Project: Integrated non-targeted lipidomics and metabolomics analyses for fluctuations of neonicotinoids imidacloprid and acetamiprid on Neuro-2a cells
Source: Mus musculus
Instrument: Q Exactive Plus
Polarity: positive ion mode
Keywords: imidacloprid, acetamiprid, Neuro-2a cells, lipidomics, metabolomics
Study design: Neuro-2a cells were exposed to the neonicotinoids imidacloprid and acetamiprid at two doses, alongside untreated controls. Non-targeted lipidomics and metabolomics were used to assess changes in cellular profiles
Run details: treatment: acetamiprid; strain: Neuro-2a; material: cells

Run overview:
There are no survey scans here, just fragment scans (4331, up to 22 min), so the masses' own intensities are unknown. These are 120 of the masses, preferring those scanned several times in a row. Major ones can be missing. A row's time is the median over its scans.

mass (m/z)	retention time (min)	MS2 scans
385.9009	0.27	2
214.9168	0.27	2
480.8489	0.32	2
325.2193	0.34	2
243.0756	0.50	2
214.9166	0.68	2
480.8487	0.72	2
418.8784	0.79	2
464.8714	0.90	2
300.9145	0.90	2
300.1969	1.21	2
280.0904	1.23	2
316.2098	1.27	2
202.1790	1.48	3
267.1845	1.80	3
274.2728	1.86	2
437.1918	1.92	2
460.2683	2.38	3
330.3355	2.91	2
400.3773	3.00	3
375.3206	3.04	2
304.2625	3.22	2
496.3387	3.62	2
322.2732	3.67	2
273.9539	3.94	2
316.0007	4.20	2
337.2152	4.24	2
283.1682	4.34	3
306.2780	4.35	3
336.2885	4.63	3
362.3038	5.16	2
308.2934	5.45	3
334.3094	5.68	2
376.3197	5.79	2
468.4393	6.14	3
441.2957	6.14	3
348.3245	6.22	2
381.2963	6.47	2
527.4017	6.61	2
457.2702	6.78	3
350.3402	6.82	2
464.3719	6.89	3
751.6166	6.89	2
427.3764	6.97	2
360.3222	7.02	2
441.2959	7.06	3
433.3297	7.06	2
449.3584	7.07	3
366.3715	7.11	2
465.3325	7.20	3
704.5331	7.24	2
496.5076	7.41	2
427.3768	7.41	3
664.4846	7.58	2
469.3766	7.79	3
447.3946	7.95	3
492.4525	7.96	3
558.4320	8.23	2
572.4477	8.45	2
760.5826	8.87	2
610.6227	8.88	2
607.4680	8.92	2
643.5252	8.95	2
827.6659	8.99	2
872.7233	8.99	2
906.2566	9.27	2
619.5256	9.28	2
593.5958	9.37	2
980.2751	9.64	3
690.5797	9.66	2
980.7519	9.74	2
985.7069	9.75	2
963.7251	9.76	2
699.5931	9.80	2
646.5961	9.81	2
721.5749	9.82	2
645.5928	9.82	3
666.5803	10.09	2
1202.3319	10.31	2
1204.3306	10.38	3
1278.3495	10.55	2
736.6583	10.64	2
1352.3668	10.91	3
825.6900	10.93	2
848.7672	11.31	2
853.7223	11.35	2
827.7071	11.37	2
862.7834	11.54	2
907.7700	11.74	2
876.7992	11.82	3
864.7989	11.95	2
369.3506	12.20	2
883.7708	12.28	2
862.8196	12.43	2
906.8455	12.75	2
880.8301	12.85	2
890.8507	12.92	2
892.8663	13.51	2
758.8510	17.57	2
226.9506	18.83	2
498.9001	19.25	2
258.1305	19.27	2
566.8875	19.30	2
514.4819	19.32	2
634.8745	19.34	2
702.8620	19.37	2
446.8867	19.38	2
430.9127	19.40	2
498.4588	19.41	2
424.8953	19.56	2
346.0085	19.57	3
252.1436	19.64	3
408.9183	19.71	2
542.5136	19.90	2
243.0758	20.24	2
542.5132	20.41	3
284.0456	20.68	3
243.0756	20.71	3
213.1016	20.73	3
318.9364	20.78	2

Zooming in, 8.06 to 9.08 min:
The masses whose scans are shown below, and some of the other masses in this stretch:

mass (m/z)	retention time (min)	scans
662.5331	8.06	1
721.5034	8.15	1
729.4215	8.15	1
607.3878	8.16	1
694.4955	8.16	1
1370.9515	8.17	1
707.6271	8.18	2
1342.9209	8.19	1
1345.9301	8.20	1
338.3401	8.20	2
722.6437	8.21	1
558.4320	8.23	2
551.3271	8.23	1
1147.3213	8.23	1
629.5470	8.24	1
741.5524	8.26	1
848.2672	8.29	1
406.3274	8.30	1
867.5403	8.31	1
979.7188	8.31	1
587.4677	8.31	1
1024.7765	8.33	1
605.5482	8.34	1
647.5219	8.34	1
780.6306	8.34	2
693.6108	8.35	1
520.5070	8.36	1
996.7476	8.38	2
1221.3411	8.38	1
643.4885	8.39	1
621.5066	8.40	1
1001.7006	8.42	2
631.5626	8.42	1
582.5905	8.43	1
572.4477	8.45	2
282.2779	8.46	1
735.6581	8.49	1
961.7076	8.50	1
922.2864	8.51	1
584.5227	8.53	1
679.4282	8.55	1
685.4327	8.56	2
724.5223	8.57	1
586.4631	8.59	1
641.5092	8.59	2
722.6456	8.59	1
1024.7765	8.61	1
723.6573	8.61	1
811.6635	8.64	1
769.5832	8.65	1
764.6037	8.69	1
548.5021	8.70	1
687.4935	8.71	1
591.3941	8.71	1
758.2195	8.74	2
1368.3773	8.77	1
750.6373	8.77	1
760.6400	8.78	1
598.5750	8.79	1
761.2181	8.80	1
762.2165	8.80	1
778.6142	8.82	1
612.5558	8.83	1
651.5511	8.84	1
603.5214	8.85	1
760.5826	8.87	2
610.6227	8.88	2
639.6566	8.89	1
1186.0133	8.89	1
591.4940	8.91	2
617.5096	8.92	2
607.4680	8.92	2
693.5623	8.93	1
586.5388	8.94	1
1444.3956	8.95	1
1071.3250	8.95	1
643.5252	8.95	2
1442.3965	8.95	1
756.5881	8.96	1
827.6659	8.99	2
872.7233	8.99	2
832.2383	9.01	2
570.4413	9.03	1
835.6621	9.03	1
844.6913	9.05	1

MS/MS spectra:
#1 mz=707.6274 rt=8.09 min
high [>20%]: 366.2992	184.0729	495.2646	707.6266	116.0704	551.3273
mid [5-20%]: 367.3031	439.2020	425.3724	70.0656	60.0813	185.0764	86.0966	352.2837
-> By mass alone: 116.0704 C5H10NO2+, 86.0966 C5H12N+, 70.0656 C4H8N+, 60.0813 C3H10N+.

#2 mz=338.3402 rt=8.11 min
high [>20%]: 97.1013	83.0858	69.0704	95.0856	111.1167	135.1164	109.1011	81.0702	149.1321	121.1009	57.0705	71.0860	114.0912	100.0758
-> The ion is C22H44NO+. Class: Fatty Acyls.
Peak formulas, by exact mass: 57.0705 C4H9+ | 69.0704 C5H9+ | 71.0860 C5H11+ | 81.0702 C6H9+ | 83.0858 C6H11+ | 95.0856 C7H11+ | 97.1013 C7H13+ | 100.0758 C5H10NO+ | 109.1011 C8H13+ | 111.1167 C8H15+ | 114.0912 C6H12NO+ | 135.1164 C10H15+ | 149.1321 C11H17+

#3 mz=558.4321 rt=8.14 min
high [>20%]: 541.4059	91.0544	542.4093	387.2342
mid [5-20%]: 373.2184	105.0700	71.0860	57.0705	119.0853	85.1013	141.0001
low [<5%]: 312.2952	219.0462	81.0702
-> Tentative composition C35H60NO2S+.
Chance of each structure for C35H56O2S [M+NH4]+: 0.17 CCCCCCCCCCCCc1ccc(S(=O)(=O)c2ccc(CCCCCCCCCCC)cc2)cc1 (in silico) | 0.83 something else
Peak formulas, by exact mass: 57.0705 C4H9+ | 71.0860 C5H11+ | 81.0702 C6H9+ | 85.1013 C6H13+ | 91.0544 C7H7+ | 105.0700 C8H9+ | 119.0853 C9H11+ | 141.0001 C6H5O2S+ | 373.2184 C23H33O2S+ | 387.2342 C24H35O2S+ | 541.4059 C35H57O2S+ (loss of NH3)

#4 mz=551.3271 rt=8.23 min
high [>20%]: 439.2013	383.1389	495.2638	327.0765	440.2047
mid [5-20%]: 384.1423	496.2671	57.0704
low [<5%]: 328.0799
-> Tentatively bis(2,4-ditert-butylphenyl) phenyl phosphate, CC(C)(C)c1ccc(OP(=O)(Oc2ccccc2)Oc2ccc(C(C)(C)C)cc2C(C)(C)C)c(C(C)(C)C)c1 (C34H47O4P, [M+H]+). Class: Organic phosphoric acids and derivatives.
Chance of each structure for C34H47O4P [M+H]+: 0.69 bis(2,4-ditert-butylphenyl) phenyl phosphate, CC(C)(C)c1ccc(OP(=O)(Oc2ccccc2)Oc2ccc(C(C)(C)C)cc2C(C)(C)C)c(C(C)(C)C)c1 | 0.31 something else
Peak formulas, by exact mass: 57.0704 C4H9+ | 327.0765 C18H16O4P+ | 383.1389 C22H24O4P+ | 439.2013 C26H32O4P+ | 495.2638 C30H40O4P+ (loss of C4H8)

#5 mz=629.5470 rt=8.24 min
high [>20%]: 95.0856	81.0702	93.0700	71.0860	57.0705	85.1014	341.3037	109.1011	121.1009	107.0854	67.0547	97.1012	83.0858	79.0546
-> Tentative composition C41H73O4+.
Peak formulas, by exact mass: 57.0705 C4H9+ | 67.0547 C5H7+ | 71.0860 C5H11+ | 79.0546 C6H7+ | 81.0702 C6H9+ | 83.0858 C6H11+ | 85.1014 C6H13+ | 93.0700 C7H9+ | 95.0856 C7H11+ | 97.1012 C7H13+ | 107.0854 C8H11+ | 109.1011 C8H13+ | 341.3037 C21H41O3+

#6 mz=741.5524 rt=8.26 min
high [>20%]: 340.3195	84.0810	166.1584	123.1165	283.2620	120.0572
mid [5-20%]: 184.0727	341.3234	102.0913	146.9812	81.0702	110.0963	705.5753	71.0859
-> By mass alone: 166.1584 C11H20N+, 110.0963 C7H12N+, 102.0913 C5H12NO+, 84.0810 C5H10N+, 81.0702 C6H9+, 71.0859 C5H11+. Often a marker: 84.0810 (lysine or pipecolate immonium); isomers are possible.

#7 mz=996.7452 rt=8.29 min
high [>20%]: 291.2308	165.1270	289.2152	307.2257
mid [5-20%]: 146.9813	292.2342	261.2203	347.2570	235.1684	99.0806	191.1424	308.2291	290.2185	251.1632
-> By mass alone: 99.0806 C6H11O+.

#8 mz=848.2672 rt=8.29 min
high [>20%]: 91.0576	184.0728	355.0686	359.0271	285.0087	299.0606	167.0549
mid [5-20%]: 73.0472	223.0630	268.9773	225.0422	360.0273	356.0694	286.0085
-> Reads as siloxane background ion.

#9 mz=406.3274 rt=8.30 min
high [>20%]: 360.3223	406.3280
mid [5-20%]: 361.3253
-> The ion is C23H45NNaO3+. Another ion of the same compound would help confirm this.
Peak formulas, by exact mass: 360.3223 C22H43NNaO+ (loss of CH2O2) | 406.3280 C23H45NNaO3+ (precursor)

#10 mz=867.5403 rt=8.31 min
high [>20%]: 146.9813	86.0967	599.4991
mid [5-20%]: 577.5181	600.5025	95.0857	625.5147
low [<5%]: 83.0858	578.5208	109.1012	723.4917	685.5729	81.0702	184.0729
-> By mass alone: 95.0857 C7H11+, 86.0967 C5H12N+.

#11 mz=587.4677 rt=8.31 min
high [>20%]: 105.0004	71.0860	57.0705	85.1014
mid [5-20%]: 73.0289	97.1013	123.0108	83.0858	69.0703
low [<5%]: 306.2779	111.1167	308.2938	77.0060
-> Tentative composition C34H67O5S+.
Chance of each structure for C34H66O5S [M+H]+: 0.15 CCCCCCCCCCCCCCOC(=O)CC[S+]([O-])CCC(=O)OCCCCCCCCCCCCCC (in silico) | 0.85 something else
Peak formulas, by exact mass: 57.0705 C4H9+ | 69.0703 C5H9+ | 71.0860 C5H11+ | 73.0289 C3H5O2+ | 83.0858 C6H11+ | 85.1014 C6H13+ | 97.1013 C7H13+ | 105.0004 C3H5O2S+ | 111.1167 C8H15+ | 123.0108 C3H7O3S+

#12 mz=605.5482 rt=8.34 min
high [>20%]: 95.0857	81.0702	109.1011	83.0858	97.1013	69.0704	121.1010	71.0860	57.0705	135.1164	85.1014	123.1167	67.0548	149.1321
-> Tentative composition C39H73O4+.
Peak formulas, by exact mass: 57.0705 C4H9+ | 67.0548 C5H7+ | 69.0704 C5H9+ | 71.0860 C5H11+ | 81.0702 C6H9+ | 83.0858 C6H11+ | 85.1014 C6H13+ | 95.0857 C7H11+ | 97.1013 C7H13+ | 109.1011 C8H13+ | 135.1164 C10H15+ | 149.1321 C11H17+

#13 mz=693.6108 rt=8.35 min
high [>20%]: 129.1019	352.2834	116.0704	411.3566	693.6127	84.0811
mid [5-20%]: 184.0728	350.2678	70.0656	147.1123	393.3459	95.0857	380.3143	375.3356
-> Ion C42H81N2O5+, likely [M+H]+ of C42H80N2O5; structure open. Class: Carboxylic acids and derivatives.
Chance of each structure for C42H80N2O5 [M+H]+: 0.14 CCCCCCCCC=CCCCCCCCC(=O)OC(CCCCCCCCCC)CCCCCCCC(=O)NC(CCCN)C(=O)O | 0.07 CCCCCCCCC=CCCCCCCCC(=O)OC(CCCCCCCCCCCCCCCC)CC(=O)NC(CCCN)C(=O)O (in silico) | 0.05 CCCCCCCCCCCCCCCC(CC(=O)NC(CCCN)C(=O)O)OC(=O)CCCCCCCCCC1CC1CCCCCC | 0.74 something else
Peak formulas, by exact mass: 70.0656 C4H8N+ | 84.0811 C5H10N+ | 95.0857 C7H11+ | 116.0704 C5H10NO2+ | 129.1019 C6H13N2O+ | 147.1123 C6H15N2O2+ | 350.2678 C21H36NO3+ | 352.2834 C21H38NO3+ | 375.3356 C24H43N2O+ | 380.3143 C23H42NO3+ | 393.3459 C24H45N2O2+ | 411.3566 C24H47N2O3+ | 693.6127 C42H81N2O5+ (precursor)

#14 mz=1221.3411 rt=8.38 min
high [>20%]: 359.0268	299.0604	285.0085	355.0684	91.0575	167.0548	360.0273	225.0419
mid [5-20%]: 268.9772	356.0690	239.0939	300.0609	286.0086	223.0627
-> Reads as siloxane background ion.

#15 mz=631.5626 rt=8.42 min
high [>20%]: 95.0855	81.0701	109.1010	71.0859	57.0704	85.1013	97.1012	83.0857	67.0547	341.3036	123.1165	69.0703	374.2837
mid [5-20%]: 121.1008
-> Ion C41H75O4+, likely [M+H-H2O]+ of C41H76O5; structure open. Class: Glycerolipids.
Peak formulas, by exact mass: 57.0704 C4H9+ | 67.0547 C5H7+ | 69.0703 C5H9+ | 71.0859 C5H11+ | 81.0701 C6H9+ | 83.0857 C6H11+ | 85.1013 C6H13+ | 95.0855 C7H11+ | 97.1012 C7H13+ | 109.1010 C8H13+ | 341.3036 C21H41O3+

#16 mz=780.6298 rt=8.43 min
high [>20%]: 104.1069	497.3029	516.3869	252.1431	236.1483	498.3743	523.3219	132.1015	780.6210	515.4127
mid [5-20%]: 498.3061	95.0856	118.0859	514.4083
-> Tentative composition C46H86NO8+.
Peak formulas, by exact mass: 95.0856 C7H11+ | 104.1069 C5H14NO+ | 118.0859 C5H12NO2+ | 132.1015 C6H14NO2+ | 236.1483 C10H22NO5+ | 252.1431 C10H22NO6+ | 514.4083 C29H56NO6+ | 516.3869 C28H54NO7+

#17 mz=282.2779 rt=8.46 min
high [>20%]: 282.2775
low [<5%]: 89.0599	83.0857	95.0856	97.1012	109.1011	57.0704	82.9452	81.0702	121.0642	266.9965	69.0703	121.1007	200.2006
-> The ion is C18H36NO+.
Peak formulas, by exact mass: 57.0704 C4H9+ | 69.0703 C5H9+ | 81.0702 C6H9+ | 83.0857 C6H11+ | 95.0856 C7H11+ | 97.1012 C7H13+ | 109.1011 C8H13+ | 200.2006 C12H26NO+ (loss of C6H10) | 282.2775 C18H36NO+ (precursor)

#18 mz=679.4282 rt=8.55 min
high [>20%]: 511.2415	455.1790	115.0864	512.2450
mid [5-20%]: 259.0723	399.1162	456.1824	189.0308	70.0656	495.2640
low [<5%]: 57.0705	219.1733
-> By mass alone: 115.0864 C5H11N2O+, 70.0656 C4H8N+.

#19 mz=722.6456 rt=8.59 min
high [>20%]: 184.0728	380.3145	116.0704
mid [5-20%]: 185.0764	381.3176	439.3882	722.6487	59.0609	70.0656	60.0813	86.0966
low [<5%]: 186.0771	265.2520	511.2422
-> By mass alone: 116.0704 C5H10NO2+, 86.0966 C5H12N+, 70.0656 C4H8N+, 60.0813 C3H10N+, 59.0609 C2H7N2+.

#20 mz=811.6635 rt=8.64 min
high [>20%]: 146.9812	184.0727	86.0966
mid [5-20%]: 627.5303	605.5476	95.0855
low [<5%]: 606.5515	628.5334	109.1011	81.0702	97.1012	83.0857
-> The ion is C47H92N2O6P+.
Peak formulas, by exact mass: 86.0966 C5H12N+ | 95.0855 C7H11+ | 184.0727 C5H15NO4P+

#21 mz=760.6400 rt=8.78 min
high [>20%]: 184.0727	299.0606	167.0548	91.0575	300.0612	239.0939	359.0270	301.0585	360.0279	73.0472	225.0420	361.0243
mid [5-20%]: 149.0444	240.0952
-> By mass alone: 149.0444 C5H9O5+.

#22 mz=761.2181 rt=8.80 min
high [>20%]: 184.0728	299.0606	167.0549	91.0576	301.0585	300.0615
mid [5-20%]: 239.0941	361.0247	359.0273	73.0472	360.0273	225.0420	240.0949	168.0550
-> By mass alone: 168.0550 C10H6N3+.

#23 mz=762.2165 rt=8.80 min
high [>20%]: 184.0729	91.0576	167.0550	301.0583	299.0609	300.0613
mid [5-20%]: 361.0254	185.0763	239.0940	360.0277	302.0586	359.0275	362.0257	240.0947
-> No confident match or formula.

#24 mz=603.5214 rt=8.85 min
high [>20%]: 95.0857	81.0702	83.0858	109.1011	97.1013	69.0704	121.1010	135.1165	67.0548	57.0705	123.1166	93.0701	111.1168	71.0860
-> By mass alone: 135.1165 C10H15+, 111.1168 C8H15+, 109.1011 C8H13+, 97.1013 C7H13+, 95.0857 C7H11+, 93.0701 C7H9+, 83.0858 C6H11+, 81.0702 C6H9+, 71.0860 C5H11+, 69.0704 C5H9+, 67.0548 C5H7+, 57.0705 C4H9+. Ranked ion formulas (unconfirmed): C41H67N2O+, score 0.26.

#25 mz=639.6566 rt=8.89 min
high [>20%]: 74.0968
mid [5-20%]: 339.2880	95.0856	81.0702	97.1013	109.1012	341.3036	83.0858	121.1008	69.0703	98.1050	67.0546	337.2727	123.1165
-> By mass alone: 109.1012 C8H13+, 97.1013 C7H13+, 95.0856 C7H11+, 83.0858 C6H11+, 81.0702 C6H9+, 74.0968 C4H12N+, 69.0703 C5H9+, 67.0546 C5H7+.

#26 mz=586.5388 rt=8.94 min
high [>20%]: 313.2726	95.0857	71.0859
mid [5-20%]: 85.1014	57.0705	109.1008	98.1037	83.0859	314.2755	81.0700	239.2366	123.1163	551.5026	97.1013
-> diacylglycerol; DG 16:0_16:0; C35H68O5; [M+NH4]+. Branching and the place of the chain on the backbone are not determined.
Peak formulas, by exact mass: 57.0705 C4H9+ | 71.0859 C5H11+ | 81.0700 C6H9+ | 83.0859 C6H11+ | 85.1014 C6H13+ | 95.0857 C7H11+ | 97.1013 C7H13+ | 109.1008 C8H13+ | 239.2366 C16H31O+ | 313.2726 C19H37O3+ | 551.5026 C35H67O4+ (loss of H2O + NH3)

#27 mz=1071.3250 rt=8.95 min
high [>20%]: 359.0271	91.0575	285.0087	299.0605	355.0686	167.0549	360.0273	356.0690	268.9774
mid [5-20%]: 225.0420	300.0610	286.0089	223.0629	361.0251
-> Reads as siloxane background ion.

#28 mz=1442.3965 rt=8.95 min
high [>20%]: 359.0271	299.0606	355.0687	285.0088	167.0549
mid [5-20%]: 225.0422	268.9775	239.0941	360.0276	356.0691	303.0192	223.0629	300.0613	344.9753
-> Reads as siloxane background ion.

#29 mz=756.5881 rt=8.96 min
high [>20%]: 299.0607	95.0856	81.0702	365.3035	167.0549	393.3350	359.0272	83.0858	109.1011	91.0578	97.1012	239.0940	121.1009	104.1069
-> Tentative composition C43H83NO7P+.
Peak formulas, by exact mass: 81.0702 C6H9+ | 83.0858 C6H11+ | 95.0856 C7H11+ | 97.1012 C7H13+ | 104.1069 C5H14NO+ | 109.1011 C8H13+ | 239.0940 C15H13NO2+• | 365.3035 C23H41O3+ | 393.3350 C25H45O3+

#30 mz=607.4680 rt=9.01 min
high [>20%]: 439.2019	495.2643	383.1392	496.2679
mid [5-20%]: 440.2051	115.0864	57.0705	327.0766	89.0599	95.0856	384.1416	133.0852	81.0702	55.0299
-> Elutes with scan 26, and together they fit one molecule, C35H68O5, as [M+NH4]+ there and [M+K]+ here. The ion is then C35H68KO5+.

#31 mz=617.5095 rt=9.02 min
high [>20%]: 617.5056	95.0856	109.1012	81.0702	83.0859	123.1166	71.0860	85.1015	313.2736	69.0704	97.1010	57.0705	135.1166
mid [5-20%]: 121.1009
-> By mass alone: 135.1166 C10H15+, 109.1012 C8H13+, 97.1010 C7H13+, 95.0856 C7H11+, 85.1015 C6H13+, 83.0859 C6H11+, 81.0702 C6H9+, 71.0860 C5H11+, 69.0704 C5H9+, 57.0705 C4H9+. Ranked ion formulas (unconfirmed): C34H69N2O7+, score 0.11.

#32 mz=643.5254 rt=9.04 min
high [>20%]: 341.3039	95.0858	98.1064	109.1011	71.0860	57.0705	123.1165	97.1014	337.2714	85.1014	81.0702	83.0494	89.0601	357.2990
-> Tentative composition C39H72NaO5+.
Peak formulas, by exact mass: 57.0705 C4H9+ | 71.0860 C5H11+ | 81.0702 C6H9+ | 83.0494 C5H7O+ | 85.1014 C6H13+ | 95.0858 C7H11+ | 97.1014 C7H13+ | 109.1011 C8H13+ | 337.2714 C19H38NaO3+ | 341.3039 C21H41O3+ | 357.2990 C21H41O4+

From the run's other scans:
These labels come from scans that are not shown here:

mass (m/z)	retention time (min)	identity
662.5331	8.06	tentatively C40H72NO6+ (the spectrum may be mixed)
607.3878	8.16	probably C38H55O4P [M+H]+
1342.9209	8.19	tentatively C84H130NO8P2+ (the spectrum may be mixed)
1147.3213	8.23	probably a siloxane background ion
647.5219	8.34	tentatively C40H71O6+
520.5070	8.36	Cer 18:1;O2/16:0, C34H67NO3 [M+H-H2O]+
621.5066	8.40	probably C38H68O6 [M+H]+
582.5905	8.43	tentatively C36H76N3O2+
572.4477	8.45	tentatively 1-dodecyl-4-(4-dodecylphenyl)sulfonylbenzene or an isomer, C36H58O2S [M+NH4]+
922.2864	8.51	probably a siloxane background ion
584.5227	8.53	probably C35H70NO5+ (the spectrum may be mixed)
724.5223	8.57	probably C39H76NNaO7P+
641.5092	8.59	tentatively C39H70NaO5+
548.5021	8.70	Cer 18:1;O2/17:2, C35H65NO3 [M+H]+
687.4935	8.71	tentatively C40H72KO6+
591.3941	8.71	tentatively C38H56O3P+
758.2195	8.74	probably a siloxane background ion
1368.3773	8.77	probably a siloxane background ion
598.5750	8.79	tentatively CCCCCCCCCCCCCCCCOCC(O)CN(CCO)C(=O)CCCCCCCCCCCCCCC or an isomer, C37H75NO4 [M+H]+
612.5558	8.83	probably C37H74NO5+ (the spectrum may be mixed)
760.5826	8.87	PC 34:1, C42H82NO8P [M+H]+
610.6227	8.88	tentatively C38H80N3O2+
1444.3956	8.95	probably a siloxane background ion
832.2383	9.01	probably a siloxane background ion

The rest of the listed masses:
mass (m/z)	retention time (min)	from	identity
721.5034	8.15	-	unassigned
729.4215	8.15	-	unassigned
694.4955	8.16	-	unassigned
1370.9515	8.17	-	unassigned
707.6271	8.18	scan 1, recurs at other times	unassigned (perhaps background, or a peak's tail)
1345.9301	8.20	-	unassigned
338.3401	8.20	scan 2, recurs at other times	C22H44NO+ (perhaps background, or a peak's tail)
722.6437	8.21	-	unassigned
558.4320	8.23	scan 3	tentatively C35H60NO2S+
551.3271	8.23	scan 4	tentatively bis(2,4-ditert-butylphenyl) phenyl phosphate, C34H47O4P [M+H]+, usually a lab contaminant
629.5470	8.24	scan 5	tentatively C41H73O4+
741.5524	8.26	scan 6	unassigned
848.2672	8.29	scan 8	probably a siloxane background ion
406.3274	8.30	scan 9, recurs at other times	probably C23H45NNaO3+ (perhaps background, or a peak's tail)
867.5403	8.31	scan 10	unassigned
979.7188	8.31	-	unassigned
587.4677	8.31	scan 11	tentatively C34H67O5S+
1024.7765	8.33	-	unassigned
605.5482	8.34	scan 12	tentatively C39H73O4+
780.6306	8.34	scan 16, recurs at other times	tentatively C46H86NO8+ (perhaps background, or a peak's tail)
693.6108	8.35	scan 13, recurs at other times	probably C42H80N2O5 [M+H]+ (perhaps background, or a peak's tail)
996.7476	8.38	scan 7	unassigned
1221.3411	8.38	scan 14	probably a siloxane background ion
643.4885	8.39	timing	probably [M+Na]+ of the molecule that gives 621.5066 (C38H68O6)
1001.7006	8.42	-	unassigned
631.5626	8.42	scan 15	probably C41H76O5 [M+H-H2O]+
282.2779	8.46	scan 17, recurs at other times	C18H36NO+ (perhaps background, or a peak's tail)
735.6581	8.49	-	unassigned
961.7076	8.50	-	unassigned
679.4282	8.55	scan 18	unassigned
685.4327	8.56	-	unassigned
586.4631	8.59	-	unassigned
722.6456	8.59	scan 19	unassigned
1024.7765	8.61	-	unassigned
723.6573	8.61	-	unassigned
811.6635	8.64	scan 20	C47H92N2O6P+
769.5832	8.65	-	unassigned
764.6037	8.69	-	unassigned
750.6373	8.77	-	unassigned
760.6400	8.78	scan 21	unassigned
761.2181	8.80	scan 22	unassigned
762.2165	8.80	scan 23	unassigned
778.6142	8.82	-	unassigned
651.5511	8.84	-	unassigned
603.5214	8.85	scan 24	unassigned
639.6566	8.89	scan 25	unassigned
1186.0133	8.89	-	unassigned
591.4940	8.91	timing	probably [M+Na]+ of the molecule that gives 586.5388 (DG 16:0_16:0)
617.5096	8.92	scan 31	unassigned
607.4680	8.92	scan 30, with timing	probably [M+K]+ of the molecule that gives 586.5388 (DG 16:0_16:0)
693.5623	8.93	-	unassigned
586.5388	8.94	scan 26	DG 16:0_16:0, C35H68O5 [M+NH4]+
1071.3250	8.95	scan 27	probably a siloxane background ion
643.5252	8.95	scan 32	tentatively C39H72NaO5+
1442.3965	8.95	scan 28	probably a siloxane background ion
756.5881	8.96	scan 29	tentatively C43H83NO7P+
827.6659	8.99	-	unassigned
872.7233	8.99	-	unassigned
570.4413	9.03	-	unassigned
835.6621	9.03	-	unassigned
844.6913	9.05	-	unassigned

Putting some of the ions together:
- At 8.40 min, 2 masses probably come from one molecule, C38H68O6: 621.5066 [M+H]+ and 643.4885 [M+Na]+.
- At 8.94 min, 3 masses probably come from one molecule, DG 16:0_16:0 (C35H68O5): 586.5388 [M+NH4]+, 591.4940 [M+Na]+ and 607.4680 [M+K]+.